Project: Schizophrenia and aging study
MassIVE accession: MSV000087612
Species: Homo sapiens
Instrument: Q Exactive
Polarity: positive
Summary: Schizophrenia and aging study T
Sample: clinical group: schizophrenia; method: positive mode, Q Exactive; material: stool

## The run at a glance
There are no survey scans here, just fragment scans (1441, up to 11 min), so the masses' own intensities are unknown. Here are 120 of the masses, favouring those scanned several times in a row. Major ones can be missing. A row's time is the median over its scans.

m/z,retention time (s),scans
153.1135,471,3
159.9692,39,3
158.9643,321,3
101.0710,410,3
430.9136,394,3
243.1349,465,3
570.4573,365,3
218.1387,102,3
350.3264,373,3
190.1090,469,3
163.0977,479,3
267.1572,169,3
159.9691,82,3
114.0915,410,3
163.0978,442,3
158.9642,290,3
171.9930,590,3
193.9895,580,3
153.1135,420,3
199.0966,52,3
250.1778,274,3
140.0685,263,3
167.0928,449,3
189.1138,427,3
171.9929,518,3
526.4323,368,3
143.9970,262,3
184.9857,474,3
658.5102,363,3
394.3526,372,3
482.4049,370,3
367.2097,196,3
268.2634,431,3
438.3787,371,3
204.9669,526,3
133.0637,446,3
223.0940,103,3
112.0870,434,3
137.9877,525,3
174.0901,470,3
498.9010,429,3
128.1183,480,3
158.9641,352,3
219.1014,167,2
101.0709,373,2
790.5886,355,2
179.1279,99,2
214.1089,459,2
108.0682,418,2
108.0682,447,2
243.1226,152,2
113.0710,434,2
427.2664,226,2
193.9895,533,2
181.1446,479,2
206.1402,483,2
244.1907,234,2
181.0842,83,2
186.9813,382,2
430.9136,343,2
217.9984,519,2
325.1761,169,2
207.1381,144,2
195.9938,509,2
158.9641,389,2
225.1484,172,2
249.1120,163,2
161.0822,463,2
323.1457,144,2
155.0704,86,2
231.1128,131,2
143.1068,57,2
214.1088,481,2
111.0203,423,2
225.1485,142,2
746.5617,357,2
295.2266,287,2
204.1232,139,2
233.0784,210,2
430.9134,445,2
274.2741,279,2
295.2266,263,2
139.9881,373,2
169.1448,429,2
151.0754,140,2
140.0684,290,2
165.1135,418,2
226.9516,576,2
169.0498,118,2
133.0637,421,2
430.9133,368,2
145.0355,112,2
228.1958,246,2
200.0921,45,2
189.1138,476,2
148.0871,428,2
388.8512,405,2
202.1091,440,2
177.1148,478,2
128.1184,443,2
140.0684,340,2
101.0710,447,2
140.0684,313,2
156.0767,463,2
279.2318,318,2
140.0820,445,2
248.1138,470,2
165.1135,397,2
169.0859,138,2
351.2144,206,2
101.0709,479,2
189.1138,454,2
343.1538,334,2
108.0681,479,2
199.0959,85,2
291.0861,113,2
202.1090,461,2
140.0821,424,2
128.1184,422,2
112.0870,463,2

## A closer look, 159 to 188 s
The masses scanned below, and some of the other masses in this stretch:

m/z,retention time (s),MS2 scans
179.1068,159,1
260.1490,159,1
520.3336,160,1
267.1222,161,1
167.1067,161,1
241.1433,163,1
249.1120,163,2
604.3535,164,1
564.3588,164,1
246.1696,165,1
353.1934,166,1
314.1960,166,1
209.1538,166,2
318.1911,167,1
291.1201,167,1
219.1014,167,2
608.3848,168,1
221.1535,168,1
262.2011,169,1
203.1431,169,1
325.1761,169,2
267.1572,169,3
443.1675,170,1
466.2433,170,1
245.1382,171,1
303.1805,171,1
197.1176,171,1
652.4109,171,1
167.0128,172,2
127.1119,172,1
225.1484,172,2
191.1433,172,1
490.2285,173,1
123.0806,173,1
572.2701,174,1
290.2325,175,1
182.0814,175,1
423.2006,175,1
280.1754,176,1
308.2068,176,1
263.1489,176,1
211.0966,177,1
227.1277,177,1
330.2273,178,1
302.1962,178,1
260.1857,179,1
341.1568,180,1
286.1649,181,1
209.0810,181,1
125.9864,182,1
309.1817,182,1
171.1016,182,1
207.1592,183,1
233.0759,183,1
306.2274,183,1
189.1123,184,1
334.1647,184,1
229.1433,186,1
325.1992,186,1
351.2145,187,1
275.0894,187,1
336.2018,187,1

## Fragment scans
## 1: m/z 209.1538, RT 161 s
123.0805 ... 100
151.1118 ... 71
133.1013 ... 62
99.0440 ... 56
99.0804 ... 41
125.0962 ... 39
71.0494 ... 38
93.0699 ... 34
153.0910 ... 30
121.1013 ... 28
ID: Ion formula C13H21O2+; adduct and structure open. (p = 1.00).
Peak formulas, by exact mass:
  71.0494 = C4H7O+ loss of C9H14O
  93.0699 = C7H9+ loss of C6H12O2
  99.0440 = C5H7O2+ loss of C8H14
  99.0804 = C6H11O+ loss of C7H10O
  121.1013 = C9H13+ loss of C4H8O2
  123.0805 = C8H11O+ loss of C5H10O
  125.0962 = C8H13O+ loss of C5H8O
  133.1013 = C10H13+ loss of C3H8O2
  151.1118 = C10H15O+ loss of C3H6O
  153.0910 = C9H13O2+ loss of C4H8

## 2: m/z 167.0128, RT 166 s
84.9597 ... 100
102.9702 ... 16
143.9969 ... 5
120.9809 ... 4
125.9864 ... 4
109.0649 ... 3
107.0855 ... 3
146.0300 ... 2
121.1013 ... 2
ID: Likely inorganic or metal-containing ion. (p = 0.80)

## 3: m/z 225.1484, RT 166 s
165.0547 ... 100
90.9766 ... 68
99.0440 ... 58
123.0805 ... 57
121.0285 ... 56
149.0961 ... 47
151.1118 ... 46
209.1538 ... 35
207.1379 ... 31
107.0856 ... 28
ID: Ion C13H21O3+, likely [M+H]+ of C13H20O3; structure open. (p = 0.83).
Peak formulas, by exact mass:
  99.0440 = C5H7O2+ loss of C8H14O
  107.0856 = C8H11+ loss of C5H10O3
  121.0285 = C7H5O2+
  123.0805 = C8H11O+ loss of C5H10O2
  149.0961 = C10H13O+ loss of C3H8O2
  151.1118 = C10H15O+ loss of C3H6O2
  207.1379 = C13H19O2+ loss of H2O

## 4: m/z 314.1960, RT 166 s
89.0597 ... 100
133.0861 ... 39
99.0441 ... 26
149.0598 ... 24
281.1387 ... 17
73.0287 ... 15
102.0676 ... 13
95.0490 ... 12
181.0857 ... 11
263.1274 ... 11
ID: Ion C16H28NO5+, likely [M+NH4]+ of C16H24O5; structure open. (p = 0.87).
Peak formulas, by exact mass:
  73.0287 = C3H5O2+
  89.0597 = C4H9O2+
  95.0490 = C6H7O+
  99.0441 = C5H7O2+
  133.0861 = C6H13O3+ loss of C10H15NO2
  149.0598 = C9H9O2+
  181.0857 = C10H13O3+ loss of C6H15NO2

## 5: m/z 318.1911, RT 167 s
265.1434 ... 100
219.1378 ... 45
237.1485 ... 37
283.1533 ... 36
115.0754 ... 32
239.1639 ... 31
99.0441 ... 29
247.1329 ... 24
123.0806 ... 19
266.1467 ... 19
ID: Ion C15H28NO6+, likely [M+NH4]+ of C15H24O6; structure open. (p = 0.97).
Peak formulas, by exact mass:
  99.0441 = C5H7O2+
  115.0754 = C6H11O2+
  123.0806 = C8H11O+ loss of C7H17NO5
  219.1378 = C14H19O2+
  237.1485 = C14H21O3+
  239.1639 = C14H23O3+ loss of CH5NO3
  247.1329 = C15H19O3+
  265.1434 = C15H21O4+ loss of 2 H2O + NH3
  283.1533 = C15H23O5+ loss of H2O + NH3

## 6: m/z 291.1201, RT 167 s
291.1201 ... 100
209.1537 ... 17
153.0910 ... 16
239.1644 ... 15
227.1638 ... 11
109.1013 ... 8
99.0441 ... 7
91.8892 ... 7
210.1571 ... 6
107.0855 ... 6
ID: Ion C14H20NaO5+, likely [M+Na]+ of C14H20O5; structure open. (p = 0.71).
Peak formulas, by exact mass:
  99.0441 = C5H7O2+ loss of C9H13NaO3
  107.0855 = C8H11+ loss of C6H9NaO5
  109.1013 = C8H13+ loss of C6H7NaO5
  153.0910 = C9H13O2+ loss of C5H7NaO3
  291.1201 = precursor

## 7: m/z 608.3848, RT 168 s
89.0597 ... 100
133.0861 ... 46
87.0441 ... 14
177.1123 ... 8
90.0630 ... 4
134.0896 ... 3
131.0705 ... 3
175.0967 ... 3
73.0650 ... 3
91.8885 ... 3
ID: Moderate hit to HO-PEG13-OH, OCCOCCOCCOCCOCCOCCOCCOCCOCCOCCOCCOCCOCCO; C26H54O14 as [M+NH4]+. The formula is firmer than the structure.
Peak formulas, by exact mass:
  73.0650 = C4H9O+
  87.0441 = C4H7O2+
  89.0597 = C4H9O2+
  133.0861 = C6H13O3+
  177.1123 = C8H17O4+

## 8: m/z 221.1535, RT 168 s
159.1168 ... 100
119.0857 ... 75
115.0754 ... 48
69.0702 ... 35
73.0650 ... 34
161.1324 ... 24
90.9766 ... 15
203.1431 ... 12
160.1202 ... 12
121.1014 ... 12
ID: Ion formula C14H21O2+; adduct and structure open. (p = 1.00).
Peak formulas, by exact mass:
  69.0702 = C5H9+ loss of C9H12O2
  73.0650 = C4H9O+ loss of C10H12O
  115.0754 = C6H11O2+ loss of C8H10
  119.0857 = C9H11+ loss of C5H10O2
  121.1014 = C9H13+ loss of C5H8O2
  159.1168 = C12H15+ loss of C2H6O2
  161.1324 = C12H17+ loss of C2H4O2
  203.1431 = C14H19O+ loss of H2O

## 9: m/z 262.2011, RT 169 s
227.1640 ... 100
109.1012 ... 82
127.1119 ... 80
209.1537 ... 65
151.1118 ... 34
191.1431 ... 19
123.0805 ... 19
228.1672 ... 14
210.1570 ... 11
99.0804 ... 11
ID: Ion C13H28NO4+, likely [M+NH4]+ of C13H24O4; structure open. (p = 0.99).
Peak formulas, by exact mass:
  99.0804 = C6H11O+ loss of C7H17NO3
  109.1012 = C8H13+
  123.0805 = C8H11O+
  127.1119 = C8H15O+ loss of C5H13NO3
  151.1118 = C10H15O+
  191.1431 = C13H19O+
  209.1537 = C13H21O2+ loss of 2 H2O + NH3
  227.1640 = C13H23O3+ loss of H2O + NH3
Chance of each structure for C13H24O4 [M+NH4]+:
  CC(=O)CCC(O)C1(C)CCC(C(C)(C)O)O1 0.11
  not listed 0.89

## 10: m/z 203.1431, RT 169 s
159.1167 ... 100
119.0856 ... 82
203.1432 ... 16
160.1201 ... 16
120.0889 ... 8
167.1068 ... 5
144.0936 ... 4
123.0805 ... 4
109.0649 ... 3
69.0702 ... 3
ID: Ion formula C14H19O+; adduct and structure open. (p = 0.99).
Peak formulas, by exact mass:
  119.0856 = C9H11+ loss of C5H8O
  159.1167 = C12H15+ loss of C2H4O
  203.1432 = precursor

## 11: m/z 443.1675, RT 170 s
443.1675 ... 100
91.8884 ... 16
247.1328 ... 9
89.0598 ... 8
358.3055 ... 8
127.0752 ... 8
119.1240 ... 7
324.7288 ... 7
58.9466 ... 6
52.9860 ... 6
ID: Best ion formula, uncertain: C22H28NaO8+.

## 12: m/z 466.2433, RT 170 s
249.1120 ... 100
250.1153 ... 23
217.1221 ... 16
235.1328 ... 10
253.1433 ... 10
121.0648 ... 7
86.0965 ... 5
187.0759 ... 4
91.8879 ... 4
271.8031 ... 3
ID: Ion C24H36NO8+, likely [M+NH4]+ of C24H32O8; structure open. (p = 0.71).
Peak formulas, by exact mass:
  121.0648 = C8H9O+
  187.0759 = C12H11O2+
  217.1221 = C14H17O2+
  235.1328 = C14H19O3+
  249.1120 = C14H17O4+
  253.1433 = C14H21O4+

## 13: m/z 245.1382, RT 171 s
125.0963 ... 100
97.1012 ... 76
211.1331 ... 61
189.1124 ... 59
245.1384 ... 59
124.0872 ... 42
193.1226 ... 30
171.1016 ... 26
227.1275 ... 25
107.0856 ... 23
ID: Ion C12H21O5+; neutral C12H20O5, RDBE 3; structure open.
Peak formulas, by exact mass:
  97.1012 = C7H13+ loss of C5H8O5
  107.0856 = C8H11+ loss of C4H10O5
  125.0963 = C8H13O+ loss of C4H8O4
  171.1016 = C9H15O3+ loss of C3H6O2
  189.1124 = C9H17O4+ loss of C3H4O
  227.1275 = C12H19O4+ loss of H2O
  245.1384 = precursor

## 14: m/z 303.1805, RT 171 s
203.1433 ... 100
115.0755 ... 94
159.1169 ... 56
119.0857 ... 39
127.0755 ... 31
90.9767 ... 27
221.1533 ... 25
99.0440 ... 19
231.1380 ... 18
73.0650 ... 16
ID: Ion C15H27O6+, likely [M+H]+ of C15H26O6; structure open. (p = 0.72).
Peak formulas, by exact mass:
  73.0650 = C4H9O+
  99.0440 = C5H7O2+
  115.0755 = C6H11O2+ loss of C9H16O4
  119.0857 = C9H11+
  127.0755 = C7H11O2+ loss of C8H16O4
  159.1169 = C12H15+
  203.1433 = C14H19O+
  221.1533 = C14H21O2+
  231.1380 = C15H19O2+

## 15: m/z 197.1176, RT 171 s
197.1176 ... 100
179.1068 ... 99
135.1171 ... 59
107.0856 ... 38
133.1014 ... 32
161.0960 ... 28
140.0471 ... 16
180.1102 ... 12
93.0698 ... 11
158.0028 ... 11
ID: Formula C11H16O3, ion [M+H]+. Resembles Loliolide (CC1(C)CC(O)CC2(C)OC(=O)C=C12) but not peak for peak; possibly an isomer. Class: Organoheterocyclic compounds / Benzofurans.
Peak formulas, by exact mass:
  93.0698 = C7H9+ loss of C4H8O3
  107.0856 = C8H11+ loss of C3H6O3
  133.1014 = C10H13+ loss of CH2O2 + H2O
  135.1171 = C10H15+ loss of CH2O3
  161.0960 = C11H13O+ loss of 2 H2O
  179.1068 = C11H15O2+ loss of H2O
  197.1176 = precursor

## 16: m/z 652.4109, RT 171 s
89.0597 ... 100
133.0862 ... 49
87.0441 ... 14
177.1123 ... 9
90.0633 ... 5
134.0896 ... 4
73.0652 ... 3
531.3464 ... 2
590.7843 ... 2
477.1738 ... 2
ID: C28H58O15, [M+NH4]+: HO-PEG14-OH or an isomer (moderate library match). OCCOCCOCCOCCOCCOCCOCCOCCOCCOCCOCCOCCOCCOCCO.
Peak formulas, by exact mass:
  73.0652 = C4H9O+
  87.0441 = C4H7O2+
  89.0597 = C4H9O2+
  133.0862 = C6H13O3+
  177.1123 = C8H17O4+

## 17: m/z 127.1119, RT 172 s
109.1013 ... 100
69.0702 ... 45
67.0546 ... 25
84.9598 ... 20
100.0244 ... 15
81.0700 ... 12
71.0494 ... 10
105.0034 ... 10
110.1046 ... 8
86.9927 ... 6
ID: Ion formula C8H15O+; adduct and structure open. (p = 1.00).
Peak formulas, by exact mass:
  67.0546 = C5H7+ loss of C3H8O
  69.0702 = C5H9+ loss of C3H6O
  71.0494 = C4H7O+ loss of C4H8
  81.0700 = C6H9+ loss of C2H6O
  109.1013 = C8H13+ loss of H2O
Chance of each structure for C8H14O [M+H]+:
  sulcatone, CC(=O)CCC=C(C)C 0.32
  5-Octen-2-one, CCC=CCCC(C)=O 0.05
  5-Methyl-5-hepten-2-one, CC=C(C)CCC(C)=O 0.05
  not listed 0.58

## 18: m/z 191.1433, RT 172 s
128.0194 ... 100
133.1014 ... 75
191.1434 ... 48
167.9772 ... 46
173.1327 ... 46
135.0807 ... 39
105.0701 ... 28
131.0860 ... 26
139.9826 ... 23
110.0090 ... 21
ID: Ion formula C13H19O+; adduct and structure open. (p = 0.99).
Peak formulas, by exact mass:
  105.0701 = C8H9+ loss of C5H10O
  131.0860 = C10H11+ loss of C3H8O
  133.1014 = C10H13+ loss of C3H6O
  135.0807 = C9H11O+ loss of C4H8
  173.1327 = C13H17+ loss of H2O
  191.1434 = precursor

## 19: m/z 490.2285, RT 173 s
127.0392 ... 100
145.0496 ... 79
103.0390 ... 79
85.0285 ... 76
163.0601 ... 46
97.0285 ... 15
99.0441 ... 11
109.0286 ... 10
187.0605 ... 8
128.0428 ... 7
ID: [M+NH4]+ of C22H32O11; a weak lead is CC(CCc1ccc(O)cc1)OC1OC(COC(=O)CC(C)(O)CC(=O)O)C(O)C(O)C1O or something close to it. (p = 0.50).
Peak formulas, by exact mass:
  85.0285 = C4H5O2+
  97.0285 = C5H5O2+
  99.0441 = C5H7O2+
  103.0390 = C4H7O3+
  109.0286 = C6H5O2+
  127.0392 = C6H7O3+
  145.0496 = C6H9O4+
  163.0601 = C6H11O5+
  187.0605 = C8H11O5+
Chance of each structure for C22H32O11 [M+NH4]+:
  CC(CCc1ccc(O)cc1)OC1OC(COC(=O)CC(C)(O)CC(=O)O)C(O)C(O)C1O 0.24
  not listed 0.76

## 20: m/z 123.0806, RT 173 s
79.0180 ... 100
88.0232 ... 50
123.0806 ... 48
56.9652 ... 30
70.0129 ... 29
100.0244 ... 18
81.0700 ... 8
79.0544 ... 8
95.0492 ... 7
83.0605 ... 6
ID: Ion C8H11O+, likely [M+H]+ of C8H10O; structure open.

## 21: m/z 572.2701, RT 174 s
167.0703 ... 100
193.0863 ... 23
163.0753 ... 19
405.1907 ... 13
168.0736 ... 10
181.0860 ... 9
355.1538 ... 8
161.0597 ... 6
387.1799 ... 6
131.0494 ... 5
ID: [M+NH4]+ of C27H38O12; a weak lead is Ssioriside, COc1cc(CC(CO)C(COC2OCC(O)C(O)C2O)Cc2cc(OC)c(O)c(OC)c2)cc(OC)c1O or something close to it. (p = 0.69).
Peak formulas, by exact mass:
  131.0494 = C9H7O+
  161.0597 = C10H9O2+
  163.0753 = C10H11O2+
  167.0703 = C9H11O3+
  181.0860 = C10H13O3+
  193.0863 = C11H13O3+
  405.1907 = C22H29O7+ loss of C5H13NO5

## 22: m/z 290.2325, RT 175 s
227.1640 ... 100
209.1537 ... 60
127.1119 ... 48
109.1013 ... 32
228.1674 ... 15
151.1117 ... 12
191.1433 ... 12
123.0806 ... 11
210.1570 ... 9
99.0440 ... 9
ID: Ion C15H32NO4+, likely [M+NH4]+ of C15H28O4; structure open. (p = 0.85).
Peak formulas, by exact mass:
  99.0440 = C5H7O2+
  109.1013 = C8H13+
  123.0806 = C8H11O+
  127.1119 = C8H15O+ loss of C7H17NO3
  151.1117 = C10H15O+
  191.1433 = C13H19O+
  209.1537 = C13H21O2+
  227.1640 = C13H23O3+

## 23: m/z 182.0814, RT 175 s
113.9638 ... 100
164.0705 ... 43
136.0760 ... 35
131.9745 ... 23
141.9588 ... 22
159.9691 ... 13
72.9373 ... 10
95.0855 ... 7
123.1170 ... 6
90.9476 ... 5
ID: Best ion formula, uncertain: C9H12NO3+. Much of the strong signal is not assigned to this ion.

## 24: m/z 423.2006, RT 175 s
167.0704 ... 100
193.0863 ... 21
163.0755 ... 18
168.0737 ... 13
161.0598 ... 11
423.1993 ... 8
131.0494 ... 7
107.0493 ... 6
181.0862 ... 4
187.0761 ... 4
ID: [M+H]+ of C22H30O8; best candidate, uncertain: 5,5'-Dimethoxysecoisolariciresinol, COc1cc(CC(CO)C(CO)Cc2cc(OC)c(O)c(OC)c2)cc(OC)c1O. (p = 0.54). Class: Dibenzylbutane lignans.
Peak formulas, by exact mass:
  107.0493 = C7H7O+
  131.0494 = C9H7O+
  161.0598 = C10H9O2+
  163.0755 = C10H11O2+
  167.0704 = C9H11O3+
  181.0862 = C10H13O3+
  193.0863 = C11H13O3+
  423.1993 = precursor
Chance of each structure for C22H30O8 [M+H]+:
  5,5'-Dimethoxysecoisolariciresinol, COc1cc(CC(CO)C(CO)Cc2cc(OC)c(O)c(OC)c2)cc(OC)c1O 0.54
  COc1cc(CC(O)C(O)CC(O)CCc2cc(OC)c(O)c(OC)c2)ccc1O 0.04
  not listed 0.42

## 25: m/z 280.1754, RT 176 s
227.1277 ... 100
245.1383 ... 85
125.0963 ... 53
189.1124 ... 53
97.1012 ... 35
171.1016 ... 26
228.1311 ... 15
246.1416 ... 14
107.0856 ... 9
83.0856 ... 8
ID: Ion C12H26NO6+, likely [M+NH4]+ of C12H22O6; structure open. (p = 1.00).
Peak formulas, by exact mass:
  83.0856 = C6H11+ loss of C6H15NO6
  97.1012 = C7H13+ loss of C5H13NO6
  107.0856 = C8H11+
  125.0963 = C8H13O+
  171.1016 = C9H15O3+
  189.1124 = C9H17O4+ loss of C3H9NO2
  227.1277 = C12H19O4+ loss of 2 H2O + NH3
  245.1383 = C12H21O5+ loss of H2O + NH3

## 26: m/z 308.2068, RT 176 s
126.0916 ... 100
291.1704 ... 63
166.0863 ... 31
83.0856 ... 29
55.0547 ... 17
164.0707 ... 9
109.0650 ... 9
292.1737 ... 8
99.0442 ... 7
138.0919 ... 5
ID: Best ion formula, uncertain: C14H30NO6+. A better scan would help confirm this. (p = 0.71).
Peak formulas, by exact mass:
  55.0547 = C4H7+
  83.0856 = C6H11+
  99.0442 = C5H7O2+
  109.0650 = C7H9O+
  126.0916 = C7H12NO+
  138.0919 = C8H12NO+
  164.0707 = C9H10NO2+
  166.0863 = C9H12NO2+

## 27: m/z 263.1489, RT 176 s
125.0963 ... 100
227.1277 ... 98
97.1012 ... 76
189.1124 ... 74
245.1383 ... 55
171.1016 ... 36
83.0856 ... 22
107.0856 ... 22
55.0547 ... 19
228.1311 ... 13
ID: Appears at about the same time as scan 25, and together they fit one molecule, C12H22O6, as [M+NH4]+ there and [M+H]+ here. C12H22O6, [M+H]+: MG 9:1;O2 or an isomer (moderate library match). Compound class: monoacylglycerol.
Peak formulas, by exact mass:
  55.0547 = C4H7+
  83.0856 = C6H11+ loss of C6H12O6
  97.1012 = C7H13+ loss of C5H10O6
  107.0856 = C8H11+
  125.0963 = C8H13O+ loss of C4H10O5
  171.1016 = C9H15O3+ loss of C3H8O3
  189.1124 = C9H17O4+ loss of C3H6O2
  227.1277 = C12H19O4+ loss of 2 H2O
  245.1383 = C12H21O5+ loss of H2O

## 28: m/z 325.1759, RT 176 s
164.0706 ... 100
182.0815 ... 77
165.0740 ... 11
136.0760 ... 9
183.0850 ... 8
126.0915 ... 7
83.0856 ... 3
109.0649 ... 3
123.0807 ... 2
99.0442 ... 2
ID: Best ion formula, uncertain: C16H25N2O5+. This ion alone may not settle the call. (p = 0.74).
Peak formulas, by exact mass:
  126.0915 = C7H12NO+ loss of C9H13NO4
  136.0760 = C8H10NO+ loss of C8H15NO4
  164.0706 = C9H10NO2+ loss of C7H15NO3
  182.0815 = C9H12NO3+ loss of C7H13NO2

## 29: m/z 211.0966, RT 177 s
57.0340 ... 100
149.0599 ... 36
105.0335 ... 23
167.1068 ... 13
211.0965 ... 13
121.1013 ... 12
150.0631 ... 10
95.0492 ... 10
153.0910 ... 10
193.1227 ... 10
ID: Ion C11H15O4+, likely [M+H]+ of C11H14O4; structure open. (p = 0.77).
Peak formulas, by exact mass:
  57.0340 = C3H5O+ loss of C8H10O3
  95.0492 = C6H7O+ loss of C5H8O3
  105.0335 = C7H5O+ loss of C4H10O3
  121.1013 = C9H13+ loss of C2H2O4
  149.0599 = C9H9O2+ loss of C2H6O2
  153.0910 = C9H13O2+ loss of C2H2O2
  167.1068 = C10H15O2+ loss of CO2
  211.0965 = precursor

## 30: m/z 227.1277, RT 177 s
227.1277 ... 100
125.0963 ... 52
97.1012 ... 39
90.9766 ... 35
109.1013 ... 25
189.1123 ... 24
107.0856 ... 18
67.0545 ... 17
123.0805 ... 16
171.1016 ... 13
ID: Comes out with scan 27, and the two masses fit one molecule, C12H22O6, as [M+H]+ there and [M+H-2H2O]+ here. That would make the ion C12H19O4+.
Peak formulas, by exact mass:
  67.0545 = C5H7+ loss of C7H12O4
  97.1012 = C7H13+ loss of C5H6O4
  107.0856 = C8H11+ loss of C4H8O4
  109.1013 = C8H13+ loss of C4H6O4
  123.0805 = C8H11O+ loss of C4H8O3
  125.0963 = C8H13O+ loss of C4H6O3
  171.1016 = C9H15O3+ loss of C3H4O
  189.1123 = C9H17O4+ loss of C3H2
  227.1277 = precursor

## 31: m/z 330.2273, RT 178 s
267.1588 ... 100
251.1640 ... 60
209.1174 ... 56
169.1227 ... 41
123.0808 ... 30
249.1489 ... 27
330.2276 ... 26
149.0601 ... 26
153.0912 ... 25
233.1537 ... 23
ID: Ion C17H32NO5+, likely [M+NH4]+ of C17H28O5; structure open. (p = 0.83).
Peak formulas, by exact mass:
  123.0808 = C8H11O+
  149.0601 = C9H9O2+
  153.0912 = C9H13O2+ loss of C8H19NO3
  169.1227 = C10H17O2+ loss of C7H15NO3
  233.1537 = C15H21O2+
  249.1489 = C15H21O3+
  251.1640 = C15H23O3+
  267.1588 = C15H23O4+
  330.2276 = precursor
Chance of each structure for C17H28O5 [M+NH4]+:
  Arteether, CCOC1OC2OC3(C)CCC4C(C)CCC(C1C)C24OO3 0.22
  not listed 0.78

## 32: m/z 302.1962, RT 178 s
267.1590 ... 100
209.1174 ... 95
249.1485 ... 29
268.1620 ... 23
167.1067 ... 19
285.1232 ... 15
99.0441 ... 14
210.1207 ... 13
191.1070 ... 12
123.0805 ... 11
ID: Ion C15H28NO5+, likely [M+NH4]+ of C15H24O5; structure open. (p = 0.97).
Peak formulas, by exact mass:
  99.0441 = C5H7O2+
  123.0805 = C8H11O+ loss of C7H17NO4
  167.1067 = C10H15O2+ loss of C5H13NO3
  191.1070 = C12H15O2+
  209.1174 = C12H17O3+
  249.1485 = C15H21O3+ loss of 2 H2O + NH3
  267.1590 = C15H23O4+ loss of H2O + NH3

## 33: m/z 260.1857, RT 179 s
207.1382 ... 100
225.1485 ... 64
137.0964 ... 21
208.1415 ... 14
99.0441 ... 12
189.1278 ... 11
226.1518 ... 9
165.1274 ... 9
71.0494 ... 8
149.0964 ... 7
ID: Ion C13H26NO4+, likely [M+NH4]+ of C13H22O4; structure open. (p = 0.98).
Peak formulas, by exact mass:
  71.0494 = C4H7O+ loss of C9H19NO3
  99.0441 = C5H7O2+ loss of C8H19NO2
  137.0964 = C9H13O+
  149.0964 = C10H13O+
  165.1274 = C11H17O+
  189.1278 = C13H17O+
  207.1382 = C13H19O2+ loss of 2 H2O + NH3
  225.1485 = C13H21O3+ loss of H2O + NH3

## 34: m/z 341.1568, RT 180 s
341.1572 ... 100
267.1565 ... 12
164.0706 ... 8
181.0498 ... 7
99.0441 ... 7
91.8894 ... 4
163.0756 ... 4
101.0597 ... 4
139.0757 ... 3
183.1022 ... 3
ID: Best ion formula, uncertain: C15H26NaO7+. This ion alone may not settle the call. (p = 0.74).
Peak formulas, by exact mass:
  99.0441 = C5H7O2+
  101.0597 = C5H9O2+
  139.0757 = C8H11O2+
  163.0756 = C10H11O2+
  181.0498 = C9H9O4+
  183.1022 = C10H15O3+ loss of C5H11NaO4
  267.1565 = C13H24NaO4+ loss of C2H2O3
  341.1572 = precursor

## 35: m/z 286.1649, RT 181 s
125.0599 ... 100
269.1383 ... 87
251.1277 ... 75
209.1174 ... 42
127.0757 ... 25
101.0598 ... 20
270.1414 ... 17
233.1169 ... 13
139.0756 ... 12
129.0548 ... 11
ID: Ion C14H24NO5+, likely [M+NH4]+ of C14H20O5; structure open. (p = 0.98).
Peak formulas, by exact mass:
  101.0598 = C5H9O2+ loss of C9H15NO3
  125.0599 = C7H9O2+ loss of C7H15NO3
  127.0757 = C7H11O2+ loss of C7H13NO3
  129.0548 = C6H9O3+ loss of C8H15NO2
  139.0756 = C8H11O2+ loss of C6H13NO3
  209.1174 = C12H17O3+ loss of C2H7NO2
  233.1169 = C14H17O3+ loss of 2 H2O + NH3
  251.1277 = C14H19O4+ loss of H2O + NH3
  269.1383 = C14H21O5+ loss of NH3
Chance of each structure for C14H20O5 [M+NH4]+:
  CC1(C2CCC(C3(C)CCC(=O)O3)O2)CCC(=O)O1 0.47
  not listed 0.53

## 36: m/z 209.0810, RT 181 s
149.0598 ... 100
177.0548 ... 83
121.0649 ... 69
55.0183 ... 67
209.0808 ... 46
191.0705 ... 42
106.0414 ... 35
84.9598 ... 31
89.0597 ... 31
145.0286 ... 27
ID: Ion formula C11H13O4+; adduct and structure open. (p = 1.00).
Peak formulas, by exact mass:
  55.0183 = C3H3O+ loss of C8H10O3
  89.0597 = C4H9O2+ loss of C7H4O2
  106.0414 = C7H6O+•
  121.0649 = C8H9O+ loss of C3H4O3
  145.0286 = C9H5O2+
  149.0598 = C9H9O2+ loss of C2H4O2
  177.0548 = C10H9O3+ loss of CH4O
  191.0705 = C11H11O3+ loss of H2O
  209.0808 = precursor

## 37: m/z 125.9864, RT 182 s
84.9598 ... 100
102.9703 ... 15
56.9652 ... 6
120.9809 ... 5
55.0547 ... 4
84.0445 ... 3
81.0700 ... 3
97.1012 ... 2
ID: Likely calcium adduct ion: CaC3H4NO2+. (p = 0.65)

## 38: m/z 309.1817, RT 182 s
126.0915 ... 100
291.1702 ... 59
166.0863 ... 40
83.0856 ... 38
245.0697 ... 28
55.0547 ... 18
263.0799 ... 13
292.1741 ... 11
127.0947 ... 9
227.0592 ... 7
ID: Best ion formula, uncertain: C16H25N2O4+. A better scan would help confirm this. (p = 0.66).
Peak formulas, by exact mass:
  55.0547 = C4H7+
  83.0856 = C6H11+
  126.0915 = C7H12NO+ loss of C9H13NO3
  166.0863 = C9H12NO2+ loss of C7H13NO2
  291.1702 = C16H23N2O3+ loss of H2O

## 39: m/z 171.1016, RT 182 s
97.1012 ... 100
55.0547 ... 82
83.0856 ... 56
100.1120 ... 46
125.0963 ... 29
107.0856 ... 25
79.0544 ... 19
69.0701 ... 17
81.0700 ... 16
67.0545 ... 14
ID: Ion C9H15O3+, likely [M+H]+ of C9H14O3; structure open. (p = 0.76).
Peak formulas, by exact mass:
  55.0547 = C4H7+ loss of C5H8O3
  67.0545 = C5H7+ loss of C4H8O3
  69.0701 = C5H9+ loss of C4H6O3
  79.0544 = C6H7+ loss of C3H8O3
  81.0700 = C6H9+ loss of C3H6O3
  83.0856 = C6H11+ loss of C3H4O3
  97.1012 = C7H13+ loss of C2H2O3
  107.0856 = C8H11+ loss of CH2O2 + H2O
  125.0963 = C8H13O+ loss of CH2O2

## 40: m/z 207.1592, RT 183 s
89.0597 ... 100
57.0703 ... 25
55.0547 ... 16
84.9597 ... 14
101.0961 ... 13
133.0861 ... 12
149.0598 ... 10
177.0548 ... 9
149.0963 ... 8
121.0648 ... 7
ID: Likely Triethylene glycol monobutyl ether, CCCCOCCOCCOCCO (C10H22O4, [M+H]+). (p = 0.84). Class: Organooxygen compounds.
Peak formulas, by exact mass:
  55.0547 = C4H7+
  57.0703 = C4H9+ loss of C6H14O4
  89.0597 = C4H9O2+ loss of C6H14O2
  101.0961 = C6H13O+ loss of C4H10O3
  133.0861 = C6H13O3+ loss of C4H10O
Chance of each structure for C10H22O4 [M+H]+:
  Triethylene glycol monobutyl ether, CCCCOCCOCCOCCO 0.84
  not listed 0.16

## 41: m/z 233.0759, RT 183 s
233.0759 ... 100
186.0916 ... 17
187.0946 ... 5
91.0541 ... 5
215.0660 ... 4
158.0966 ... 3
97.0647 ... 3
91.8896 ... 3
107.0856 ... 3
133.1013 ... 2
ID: Mass differences fit H2O to 215.0660. Low-mass fragments fit 158.0966 C11H12N+, 133.1013 C10H13+, 107.0856 C8H11+, 91.0541 C7H7+.

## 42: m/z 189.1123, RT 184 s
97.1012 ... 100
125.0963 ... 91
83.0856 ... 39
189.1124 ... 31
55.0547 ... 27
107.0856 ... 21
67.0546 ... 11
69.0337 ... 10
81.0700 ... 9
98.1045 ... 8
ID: C9H16O4, seen as [M+H]+. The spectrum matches Azelaic acid, O=C(O)CCCCCCCC(=O)O (MSI level 2). Shorthand FA 9:1;O2. No standard was run, so an isomer is possible. Class: Fatty Acyls.
Peak formulas, by exact mass:
  55.0547 = C4H7+ loss of C5H10O4
  67.0546 = C5H7+ loss of C4H10O4
  69.0337 = C4H5O+ loss of C5H12O3
  81.0700 = C6H9+ loss of C3H8O4
  83.0856 = C6H11+ loss of C3H6O4
  97.1012 = C7H13+ loss of C2H4O4
  107.0856 = C8H11+
  125.0963 = C8H13O+ loss of CH2O2 + H2O
  189.1124 = precursor

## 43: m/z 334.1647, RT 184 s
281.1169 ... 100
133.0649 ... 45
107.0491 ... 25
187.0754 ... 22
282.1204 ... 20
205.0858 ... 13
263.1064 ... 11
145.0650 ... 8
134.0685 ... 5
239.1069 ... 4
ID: Ion C18H24NO5+, likely [M+NH4]+ of C18H20O5; structure open. (p = 0.96).
Peak formulas, by exact mass:
  107.0491 = C7H7O+
  133.0649 = C9H9O+
  145.0650 = C10H9O+ loss of C8H15NO4
  187.0754 = C12H11O2+ loss of C6H13NO3
  205.0858 = C12H13O3+ loss of C6H11NO2
  239.1069 = C16H15O2+
  263.1064 = C18H15O2+
  281.1169 = C18H17O3+ loss of 2 H2O + NH3

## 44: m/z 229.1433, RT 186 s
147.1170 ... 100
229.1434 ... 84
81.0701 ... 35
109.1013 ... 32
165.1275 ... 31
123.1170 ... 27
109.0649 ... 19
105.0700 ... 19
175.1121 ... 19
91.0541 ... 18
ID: [M+H]+ of C12H20O4. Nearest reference: FA 12:2;O2; the fit is partial.
Peak formulas, by exact mass:
  81.0701 = C6H9+ loss of C6H12O4
  91.0541 = C7H7+
  105.0700 = C8H9+
  109.0649 = C7H9O+ loss of C5H12O3
  109.1013 = C8H13+ loss of C4H8O4
  123.1170 = C9H15+ loss of C3H6O4
  147.1170 = C11H15+
  165.1275 = C11H17O+ loss of CH2O2 + H2O
  175.1121 = C12H15O+ loss of 3 H2O
  229.1434 = precursor

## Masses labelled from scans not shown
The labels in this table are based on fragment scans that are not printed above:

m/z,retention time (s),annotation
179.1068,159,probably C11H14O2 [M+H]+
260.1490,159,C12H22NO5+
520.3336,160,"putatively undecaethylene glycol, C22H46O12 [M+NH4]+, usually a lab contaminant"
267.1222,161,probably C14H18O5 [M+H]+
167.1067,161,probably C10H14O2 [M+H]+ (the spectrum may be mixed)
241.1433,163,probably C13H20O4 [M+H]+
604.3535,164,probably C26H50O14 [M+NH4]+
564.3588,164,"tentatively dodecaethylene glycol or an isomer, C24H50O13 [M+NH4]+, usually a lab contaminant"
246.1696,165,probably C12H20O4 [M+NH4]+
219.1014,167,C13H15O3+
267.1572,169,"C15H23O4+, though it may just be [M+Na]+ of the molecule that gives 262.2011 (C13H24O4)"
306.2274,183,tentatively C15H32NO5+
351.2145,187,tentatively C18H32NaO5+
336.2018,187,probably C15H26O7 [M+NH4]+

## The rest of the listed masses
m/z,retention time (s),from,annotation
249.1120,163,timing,probably [M+H-H2O]+ of the molecule that gives 267.1222 (C14H18O5)
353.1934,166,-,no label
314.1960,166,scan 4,probably C16H24O5 [M+NH4]+
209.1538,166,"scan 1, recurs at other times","C13H21O2+ (perhaps background, or a peak's tail)"
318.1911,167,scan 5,probably C15H24O6 [M+NH4]+
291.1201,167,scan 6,probably C14H20O5 [M+Na]+
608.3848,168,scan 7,"tentatively HO-PEG13-OH or an isomer, C26H54O14 [M+NH4]+, usually a lab contaminant"
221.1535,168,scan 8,C14H21O2+
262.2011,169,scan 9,probably C13H24O4 [M+NH4]+
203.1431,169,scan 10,C14H19O+
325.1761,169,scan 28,tentatively C16H25N2O5+
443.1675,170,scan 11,tentatively C22H28NaO8+
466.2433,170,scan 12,probably C24H32O8 [M+NH4]+
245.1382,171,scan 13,C12H21O5+
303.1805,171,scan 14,probably C15H26O6 [M+H]+
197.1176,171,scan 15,"tentatively Loliolide or an isomer, C11H16O3 [M+H]+"
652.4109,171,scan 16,"tentatively HO-PEG14-OH or an isomer, C28H58O15 [M+NH4]+, usually a lab contaminant"
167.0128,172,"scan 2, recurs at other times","probably an inorganic or metal-containing ion (perhaps background, or a peak's tail)"
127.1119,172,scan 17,C8H15O+
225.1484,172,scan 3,probably C13H20O3 [M+H]+
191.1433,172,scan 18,C13H19O+
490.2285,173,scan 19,"tentatively CC(CCc1ccc(O)cc1)OC1OC(COC(=O)CC(C)(O)CC(=O)O)C(O)C(O)C1O or an isomer, C22H32O11 [M+NH4]+"
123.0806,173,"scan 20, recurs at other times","probably C8H10O [M+H]+ (perhaps background, or a peak's tail)"
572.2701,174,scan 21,"tentatively Ssioriside or an isomer, C27H38O12 [M+NH4]+"
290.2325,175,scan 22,probably C15H28O4 [M+NH4]+
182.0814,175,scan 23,tentatively C9H12NO3+ (the spectrum may be mixed)
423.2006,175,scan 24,"tentatively 5,5'-Dimethoxysecoisolariciresinol, C22H30O8 [M+H]+"
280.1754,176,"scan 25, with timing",probably [M+NH4]+ of the molecule that gives 263.1489 (tentatively MG 9:1;O2 or an isomer)
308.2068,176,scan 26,tentatively C14H30NO6+
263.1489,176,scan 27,"tentatively MG 9:1;O2 or an isomer, C12H22O6 [M+H]+"
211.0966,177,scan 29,probably C11H14O4 [M+H]+
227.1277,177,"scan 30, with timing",probably [M+H-2H2O]+ of the molecule that gives 263.1489 (tentatively MG 9:1;O2 or an isomer)
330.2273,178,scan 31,probably C17H28O5 [M+NH4]+
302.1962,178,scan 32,probably C15H24O5 [M+NH4]+
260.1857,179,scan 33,probably C13H22O4 [M+NH4]+
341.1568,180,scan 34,tentatively C15H26NaO7+
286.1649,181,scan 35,probably C14H20O5 [M+NH4]+
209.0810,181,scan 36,C11H13O4+
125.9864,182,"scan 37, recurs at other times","probably a calcium adduct ion (perhaps background, or a peak's tail)"
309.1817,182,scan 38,tentatively C16H25N2O4+
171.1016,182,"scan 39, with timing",probably [M+H-H2O]+ of the molecule that gives 189.1123 (putatively Azelaic acid)
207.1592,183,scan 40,"likely Triethylene glycol monobutyl ether, C10H22O4 [M+H]+, usually a lab contaminant"
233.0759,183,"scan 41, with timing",probably [M+2Na-H]+ of the molecule that gives 189.1123 (putatively Azelaic acid)
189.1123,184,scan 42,"putatively Azelaic acid, C9H16O4 [M+H]+"
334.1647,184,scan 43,probably C18H20O5 [M+NH4]+
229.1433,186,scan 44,"tentatively FA 12:2;O2 or an isomer, C12H20O4 [M+H]+"
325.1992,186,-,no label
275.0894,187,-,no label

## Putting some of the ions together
- At 161 s, 2 masses probably come from one molecule, C14H18O5: 267.1222 [M+H]+ and 249.1120 [M+H-H2O]+.
- At 176 s, 3 masses probably come from one molecule, tentatively MG 9:1;O2 or an isomer (C12H22O6): 263.1489 [M+H]+, 280.1754 [M+NH4]+ and 227.1277 [M+H-2H2O]+.
- At 184 s, 3 masses probably come from one molecule, putatively Azelaic acid (C9H16O4): 189.1123 [M+H]+, 171.1016 [M+H-H2O]+ and 233.0759 [M+2Na-H]+.